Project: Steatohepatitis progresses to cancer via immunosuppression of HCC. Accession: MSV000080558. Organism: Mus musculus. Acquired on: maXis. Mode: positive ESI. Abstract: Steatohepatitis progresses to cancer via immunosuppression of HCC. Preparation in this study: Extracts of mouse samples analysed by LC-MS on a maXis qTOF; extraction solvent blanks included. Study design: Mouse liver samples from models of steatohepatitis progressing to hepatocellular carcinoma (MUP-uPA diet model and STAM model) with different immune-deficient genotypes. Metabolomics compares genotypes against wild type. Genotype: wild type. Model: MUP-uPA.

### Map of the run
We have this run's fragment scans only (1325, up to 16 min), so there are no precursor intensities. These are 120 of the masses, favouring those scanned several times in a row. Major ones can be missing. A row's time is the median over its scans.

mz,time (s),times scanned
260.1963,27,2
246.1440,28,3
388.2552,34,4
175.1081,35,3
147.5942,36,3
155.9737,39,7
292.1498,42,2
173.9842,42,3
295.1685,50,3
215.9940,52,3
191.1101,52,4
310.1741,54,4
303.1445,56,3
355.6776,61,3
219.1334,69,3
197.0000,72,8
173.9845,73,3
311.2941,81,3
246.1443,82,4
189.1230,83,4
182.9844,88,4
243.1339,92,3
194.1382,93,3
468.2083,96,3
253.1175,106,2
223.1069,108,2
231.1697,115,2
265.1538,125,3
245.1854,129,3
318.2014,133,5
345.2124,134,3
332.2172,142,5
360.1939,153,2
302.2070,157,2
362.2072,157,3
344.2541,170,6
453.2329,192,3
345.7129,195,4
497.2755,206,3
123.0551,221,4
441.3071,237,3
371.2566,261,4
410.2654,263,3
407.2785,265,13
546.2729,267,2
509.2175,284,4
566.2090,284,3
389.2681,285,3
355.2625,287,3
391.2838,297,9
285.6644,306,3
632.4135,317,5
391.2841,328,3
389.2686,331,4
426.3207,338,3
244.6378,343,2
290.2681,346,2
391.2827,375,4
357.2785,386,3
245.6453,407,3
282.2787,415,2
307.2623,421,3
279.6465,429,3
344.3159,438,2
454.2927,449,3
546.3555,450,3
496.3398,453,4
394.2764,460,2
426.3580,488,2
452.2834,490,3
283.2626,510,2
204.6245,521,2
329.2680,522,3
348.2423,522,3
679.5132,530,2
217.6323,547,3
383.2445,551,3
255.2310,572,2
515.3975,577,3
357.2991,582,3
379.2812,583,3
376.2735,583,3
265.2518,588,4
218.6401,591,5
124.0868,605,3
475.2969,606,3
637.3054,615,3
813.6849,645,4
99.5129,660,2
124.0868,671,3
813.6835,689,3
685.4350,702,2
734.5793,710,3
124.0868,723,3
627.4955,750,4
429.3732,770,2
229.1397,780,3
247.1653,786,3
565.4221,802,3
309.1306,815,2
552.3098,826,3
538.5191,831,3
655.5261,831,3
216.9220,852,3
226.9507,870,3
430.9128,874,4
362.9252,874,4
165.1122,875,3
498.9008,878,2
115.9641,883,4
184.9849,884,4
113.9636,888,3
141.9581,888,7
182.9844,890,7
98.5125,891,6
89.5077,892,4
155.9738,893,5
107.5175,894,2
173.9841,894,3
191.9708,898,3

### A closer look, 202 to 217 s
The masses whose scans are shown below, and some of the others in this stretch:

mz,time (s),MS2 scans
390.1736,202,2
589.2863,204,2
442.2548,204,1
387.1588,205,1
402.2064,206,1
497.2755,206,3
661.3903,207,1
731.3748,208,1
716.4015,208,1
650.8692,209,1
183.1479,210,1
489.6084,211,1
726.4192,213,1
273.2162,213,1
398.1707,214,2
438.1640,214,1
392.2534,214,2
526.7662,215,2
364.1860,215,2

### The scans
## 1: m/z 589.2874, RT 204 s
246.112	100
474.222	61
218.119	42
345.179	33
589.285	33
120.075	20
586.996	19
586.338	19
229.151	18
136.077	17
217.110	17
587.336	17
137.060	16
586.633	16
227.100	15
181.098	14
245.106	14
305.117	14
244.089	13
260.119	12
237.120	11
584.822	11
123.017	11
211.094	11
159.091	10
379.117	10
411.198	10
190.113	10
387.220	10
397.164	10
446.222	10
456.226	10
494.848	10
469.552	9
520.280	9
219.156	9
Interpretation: Likely formula C29H40N4O9 ([M+H]+, ion C29H41N4O9+). A better scan would help confirm this. Confidence 0.82.
Peak formulas, by exact mass: 137.060 = C8H9O2+; 159.091 = C10H11N2+; 181.098 = C9H13N2O2+; 211.094 = C9H13N3O3+•; 217.110 = C13H15NO2+•; 237.120 = C7H17N4O5+; 245.106 = C17H13N2+; 246.112 = C14H16NO3+; 260.119 = C19H16O+•; 305.117 = C20H17O3+; 345.179 = C19H25N2O4+; 397.164 = C23H25O6+; 411.198 = C19H29N3O7+•; 456.226 = C28H30N3O3+; 474.222 = C24H32N3O7+; 589.285 = C29H41N4O9+ precursor

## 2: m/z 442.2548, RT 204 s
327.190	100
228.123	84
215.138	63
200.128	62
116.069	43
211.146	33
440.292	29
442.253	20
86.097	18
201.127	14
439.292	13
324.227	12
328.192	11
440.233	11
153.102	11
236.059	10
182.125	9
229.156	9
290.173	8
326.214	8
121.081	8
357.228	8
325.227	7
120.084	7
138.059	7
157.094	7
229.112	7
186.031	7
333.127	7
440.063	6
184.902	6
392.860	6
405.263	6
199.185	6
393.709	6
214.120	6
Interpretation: Tentatively COC(=O)CCC(=O)NC(CC(C)C)C(=O)NC(C(=O)N1CCCC1C(=O)O)C(C)C or a related isomer (C21H35N3O7, [M+H]+). Confidence 0.51. Class: Carboxylic acids and derivatives.
Peak formulas, by exact mass: 86.097 = C5H12N+; 153.102 = C8H13N2O+; 200.128 = C10H18NO3+; 201.127 = C14H17O+; 215.138 = C10H19N2O3+; 228.123 = C11H18NO4+; 290.173 = C17H24NO3+; 324.227 = C17H30N3O3+; 327.190 = C16H27N2O5+; 357.228 = C19H33O6+ (loss of C2H3N3O); 442.253 = C21H36N3O7+ precursor
Candidates for C21H35N3O7 [M+H]+, with the chance of each: COC(=O)CCC(=O)NC(CC(C)C)C(=O)NC(C(=O)N1CCCC1C(=O)O)C(C)C 0.11; CC(C)CC(NC(=O)CCCC(=O)O)C(=O)NC(C(=O)N1CCCC1C(=O)O)C(C)C (in silico) 0.03; not listed 0.86

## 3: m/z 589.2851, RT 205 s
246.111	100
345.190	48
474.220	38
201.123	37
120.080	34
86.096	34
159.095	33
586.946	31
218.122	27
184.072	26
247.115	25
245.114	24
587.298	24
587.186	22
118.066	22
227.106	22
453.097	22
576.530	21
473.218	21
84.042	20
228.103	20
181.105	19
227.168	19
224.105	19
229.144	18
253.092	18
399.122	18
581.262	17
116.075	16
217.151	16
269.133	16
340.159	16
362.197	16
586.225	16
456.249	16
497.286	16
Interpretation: Ion formula C29H41N4O9+; adduct and structure open. A better scan would help confirm this.

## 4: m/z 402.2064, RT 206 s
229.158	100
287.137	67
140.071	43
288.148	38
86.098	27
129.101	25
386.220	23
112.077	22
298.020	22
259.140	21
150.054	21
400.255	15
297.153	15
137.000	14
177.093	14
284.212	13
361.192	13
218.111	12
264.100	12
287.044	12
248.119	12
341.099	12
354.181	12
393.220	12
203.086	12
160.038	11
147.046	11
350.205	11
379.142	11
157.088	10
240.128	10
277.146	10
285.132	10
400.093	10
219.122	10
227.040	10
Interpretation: Best ion formula, uncertain: C18H32N3O5S+. A better scan would help confirm this. Confidence 0.78.
Peak formulas, by exact mass: 140.071 = C7H10NO2+; 147.046 = C6H11O2S+; 150.054 = C8H8NO2+; 157.088 = C11H11N+•; 177.093 = C8H17O2S+; 218.111 = C14H18S+•; 219.122 = C10H19O5+; 229.158 = C16H21O+; 240.128 = C12H20N2OS+•; 264.100 = C9H18N3O4S+; 277.146 = C13H25O4S+; 285.132 = C12H19N3O5+•; 287.137 = C16H19N2O3+; 288.148 = C16H20N2O3+•; 350.205 = C18H28N3O4+

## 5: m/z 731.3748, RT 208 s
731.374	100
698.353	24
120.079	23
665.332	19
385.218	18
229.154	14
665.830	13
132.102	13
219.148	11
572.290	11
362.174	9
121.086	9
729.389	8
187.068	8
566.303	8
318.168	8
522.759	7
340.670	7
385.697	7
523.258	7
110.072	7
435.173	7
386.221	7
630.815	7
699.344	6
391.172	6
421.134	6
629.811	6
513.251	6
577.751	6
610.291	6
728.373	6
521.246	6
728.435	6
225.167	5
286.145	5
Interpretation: Low-mass fragments fit 132.102 C6H14NO2+, 121.086 C5H13O3+.

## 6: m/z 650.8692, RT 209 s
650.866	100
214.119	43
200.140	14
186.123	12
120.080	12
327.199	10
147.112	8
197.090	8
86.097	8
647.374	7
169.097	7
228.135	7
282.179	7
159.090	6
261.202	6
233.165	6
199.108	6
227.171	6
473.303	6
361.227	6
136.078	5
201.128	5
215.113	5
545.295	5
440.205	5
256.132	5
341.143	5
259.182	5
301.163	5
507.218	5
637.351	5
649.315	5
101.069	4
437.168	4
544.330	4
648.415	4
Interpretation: Low-mass fragments fit 147.112 C6H15N2O2+, 120.080 C8H10N+. Possible markers: 120.080 (phenylalanine immonium).

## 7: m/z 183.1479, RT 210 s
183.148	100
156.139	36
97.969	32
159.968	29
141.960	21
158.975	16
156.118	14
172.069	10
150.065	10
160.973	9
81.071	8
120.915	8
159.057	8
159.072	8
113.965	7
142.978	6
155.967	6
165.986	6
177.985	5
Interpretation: Ion formula C10H19N2O+; adduct and structure open. A better scan would help confirm this.

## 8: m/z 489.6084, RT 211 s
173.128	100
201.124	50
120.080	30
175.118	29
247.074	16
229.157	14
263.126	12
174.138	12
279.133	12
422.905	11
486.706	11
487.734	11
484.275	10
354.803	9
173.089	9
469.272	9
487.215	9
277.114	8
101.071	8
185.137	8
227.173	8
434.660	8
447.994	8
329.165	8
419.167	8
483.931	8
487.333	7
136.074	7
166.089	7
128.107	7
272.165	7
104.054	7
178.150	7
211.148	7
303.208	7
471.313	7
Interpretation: Low-mass fragments fit 128.107 C7H14NO+, 120.080 C8H10N+, 101.071 C4H9N2O+. Possible markers: 120.080 (phenylalanine immonium).

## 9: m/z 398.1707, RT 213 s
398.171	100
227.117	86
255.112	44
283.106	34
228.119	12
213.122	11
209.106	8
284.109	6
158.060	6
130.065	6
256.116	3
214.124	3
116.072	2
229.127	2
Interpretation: Likely formula C21H23N3O5 ([M+H]+, ion C21H24N3O5+). Confidence 0.84.
Peak formulas, by exact mass: 130.065 = C9H8N+; 158.060 = C10H8NO+; 213.122 = C10H17N2O3+; 227.117 = C14H15N2O+; 255.112 = C15H15N2O2+; 398.171 = C21H24N3O5+ precursor
Candidates for C21H23N3O5 [M+H]+, with the chance of each: O=C(Cc1c[nH]c2ccccc12)C(=O)N1CCCC1C(=O)N1CCCC1C(=O)O (in silico) 0.21; not listed 0.79

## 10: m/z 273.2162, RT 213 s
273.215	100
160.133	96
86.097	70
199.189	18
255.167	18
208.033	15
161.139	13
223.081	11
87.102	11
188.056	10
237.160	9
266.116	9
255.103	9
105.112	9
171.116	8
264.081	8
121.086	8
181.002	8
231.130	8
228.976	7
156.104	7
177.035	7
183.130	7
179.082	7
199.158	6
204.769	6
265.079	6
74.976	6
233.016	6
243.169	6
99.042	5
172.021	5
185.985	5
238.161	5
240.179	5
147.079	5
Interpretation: Best ion formula, uncertain: C14H29N2O3+. Confidence 0.57. Class: Carboxylic acids and derivatives.
Peak formulas, by exact mass: 86.097 = C5H12N+; 121.086 = C5H13O3+; 160.133 = C8H18NO2+

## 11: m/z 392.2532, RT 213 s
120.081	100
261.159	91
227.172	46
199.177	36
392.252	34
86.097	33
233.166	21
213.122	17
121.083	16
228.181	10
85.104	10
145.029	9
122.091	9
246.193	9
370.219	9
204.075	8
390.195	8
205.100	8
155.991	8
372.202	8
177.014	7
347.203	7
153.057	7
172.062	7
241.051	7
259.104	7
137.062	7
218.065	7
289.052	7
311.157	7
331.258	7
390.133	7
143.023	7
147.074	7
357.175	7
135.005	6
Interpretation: Likely formula C21H33N3O4 ([M+H]+, ion C21H34N3O4+). Confidence 0.71.
Peak formulas, by exact mass: 86.097 = C5H12N+; 120.081 = C8H10N+; 145.029 = C9H5O2+; 204.075 = C10H10N3O2+; 205.100 = C16H13+; 261.159 = C15H21N2O2+; 392.252 = C21H34N3O4+ precursor
Candidates for C21H33N3O4 [M+H]+, with the chance of each: Phe-Leu-Leu, CC(C)CC(NC(=O)C(CC(C)C)NC(=O)C(N)Cc1ccccc1)C(=O)O 0.05; Phe-Ile-Leu, CCC(C)C(NC(=O)C(N)Cc1ccccc1)C(=O)NC(CC(C)C)C(=O)O 0.04; Leu-Phe-Leu, CC(C)CC(N)C(=O)NC(Cc1ccccc1)C(=O)NC(CC(C)C)C(=O)O 0.04; Phe-Leu-Ile, CCC(C)C(NC(=O)C(CC(C)C)NC(=O)C(N)Cc1ccccc1)C(=O)O 0.04; not listed 0.83

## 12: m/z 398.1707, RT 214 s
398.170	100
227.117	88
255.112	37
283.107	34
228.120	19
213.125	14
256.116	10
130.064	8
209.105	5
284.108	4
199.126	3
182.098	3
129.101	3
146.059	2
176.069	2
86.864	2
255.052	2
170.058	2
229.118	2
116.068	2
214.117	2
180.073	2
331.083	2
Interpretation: Likely formula C21H23N3O5 ([M+H]+, ion C21H24N3O5+). Confidence 0.82.
Peak formulas, by exact mass: 130.064 = C9H8N+; 213.125 = C13H15N3+•; 227.117 = C14H15N2O+; 255.112 = C15H15N2O2+; 283.107 = C16H15N2O3+; 398.170 = C21H24N3O5+ precursor
Candidates for C21H23N3O5 [M+H]+, with the chance of each: O=C(Cc1c[nH]c2ccccc12)C(=O)N1CCCC1C(=O)N1CCCC1C(=O)O (in silico) 0.21; not listed 0.79

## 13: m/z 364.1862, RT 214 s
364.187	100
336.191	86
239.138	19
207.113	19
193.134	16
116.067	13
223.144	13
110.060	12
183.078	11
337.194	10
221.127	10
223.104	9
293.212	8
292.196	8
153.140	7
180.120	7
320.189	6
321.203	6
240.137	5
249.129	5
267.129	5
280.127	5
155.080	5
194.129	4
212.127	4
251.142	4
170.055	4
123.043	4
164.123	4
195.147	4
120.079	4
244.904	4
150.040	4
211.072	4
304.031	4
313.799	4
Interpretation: Ion formula C18H26N3O5+; adduct and structure open. A better scan would help confirm this. Confidence 0.90.
Peak formulas, by exact mass: 110.060 = C6H8NO+; 150.040 = C4H8NO5+; 170.055 = C6H8N3O3+; 183.078 = C11H9N3+•; 193.134 = C11H17N2O+; 194.129 = C10H16N3O+; 207.113 = C11H15N2O2+; 211.072 = C9H11N2O4+; 212.127 = C11H18NO3+; 223.144 = C12H19N2O2+; 239.138 = C12H19N2O3+; 240.137 = C16H18NO+; 280.127 = C13H18N3O4+ (loss of C5H8O); 336.191 = C17H26N3O4+ (loss of CO); 364.187 = C18H26N3O5+ precursor

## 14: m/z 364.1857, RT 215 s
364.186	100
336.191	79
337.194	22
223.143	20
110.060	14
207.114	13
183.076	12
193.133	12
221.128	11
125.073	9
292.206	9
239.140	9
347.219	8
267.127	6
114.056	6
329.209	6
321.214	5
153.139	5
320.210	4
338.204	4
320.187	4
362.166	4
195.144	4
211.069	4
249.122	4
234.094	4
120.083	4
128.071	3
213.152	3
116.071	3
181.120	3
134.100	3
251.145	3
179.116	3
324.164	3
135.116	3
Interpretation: Best ion formula, uncertain: C18H26N3O5+. A better scan would help confirm this. Confidence 0.89.
Peak formulas, by exact mass: 110.060 = C6H8NO+; 116.071 = C5H10NO2+; 128.071 = C6H10NO2+; 183.076 = C8H11N2O3+; 193.133 = C11H17N2O+; 221.128 = C12H17N2O2+; 223.143 = C12H19N2O2+; 239.140 = C15H17N3+•; 249.122 = C13H17N2O3+; 336.191 = C17H26N3O4+ (loss of CO); 364.186 = C18H26N3O5+ precursor

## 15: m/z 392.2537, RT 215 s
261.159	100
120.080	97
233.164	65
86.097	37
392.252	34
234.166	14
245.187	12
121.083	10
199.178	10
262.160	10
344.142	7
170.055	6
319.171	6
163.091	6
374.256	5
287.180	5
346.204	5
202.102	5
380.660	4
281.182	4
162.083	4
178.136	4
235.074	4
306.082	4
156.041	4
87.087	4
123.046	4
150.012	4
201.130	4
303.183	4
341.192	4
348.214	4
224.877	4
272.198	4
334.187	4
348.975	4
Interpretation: Tentatively Phe-Leu-Leu, CC(C)CC(NC(=O)C(CC(C)C)NC(=O)C(N)Cc1ccccc1)C(=O)O or a related isomer (C21H33N3O4, [M+H]+). A better scan would help confirm this. Confidence 0.50.
Peak formulas, by exact mass: 120.080 = C8H10N+; 233.164 = C14H21N2O+; 245.187 = C15H23N3+•; 261.159 = C15H21N2O2+; 392.252 = C21H34N3O4+ precursor
Candidates for C21H33N3O4 [M+H]+, with the chance of each: Phe-Leu-Leu, CC(C)CC(NC(=O)C(CC(C)C)NC(=O)C(N)Cc1ccccc1)C(=O)O 0.08; Phe-Ile-Leu, CCC(C)C(NC(=O)C(N)Cc1ccccc1)C(=O)NC(CC(C)C)C(=O)O 0.04; Leu-Leu-Phe, CC(C)CC(N)C(=O)NC(CC(C)C)C(=O)NC(Cc1ccccc1)C(=O)O 0.04; not listed 0.84

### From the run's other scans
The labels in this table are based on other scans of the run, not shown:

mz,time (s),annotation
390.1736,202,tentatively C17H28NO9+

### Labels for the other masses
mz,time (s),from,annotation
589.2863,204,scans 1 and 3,probably C29H40N4O9 [M+H]+
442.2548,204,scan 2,"tentatively COC(=O)CCC(=O)NC(CC(C)C)C(=O)NC(C(=O)N1CCCC1C(=O)O)C(C)C or an isomer, C21H35N3O7 [M+H]+"
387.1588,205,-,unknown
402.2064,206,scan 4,tentatively C18H32N3O5S+
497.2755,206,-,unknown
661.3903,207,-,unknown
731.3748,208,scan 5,unknown
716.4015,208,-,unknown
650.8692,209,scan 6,unknown
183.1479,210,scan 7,probably C10H19N2O+
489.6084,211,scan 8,unknown
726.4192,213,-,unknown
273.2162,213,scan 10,tentatively C14H29N2O3+
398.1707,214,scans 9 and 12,probably C21H23N3O5 [M+H]+
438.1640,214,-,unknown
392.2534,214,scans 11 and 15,"tentatively Phe-Leu-Leu or an isomer, C21H33N3O4 [M+H]+"
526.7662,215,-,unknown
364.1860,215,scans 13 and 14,probably C18H26N3O5+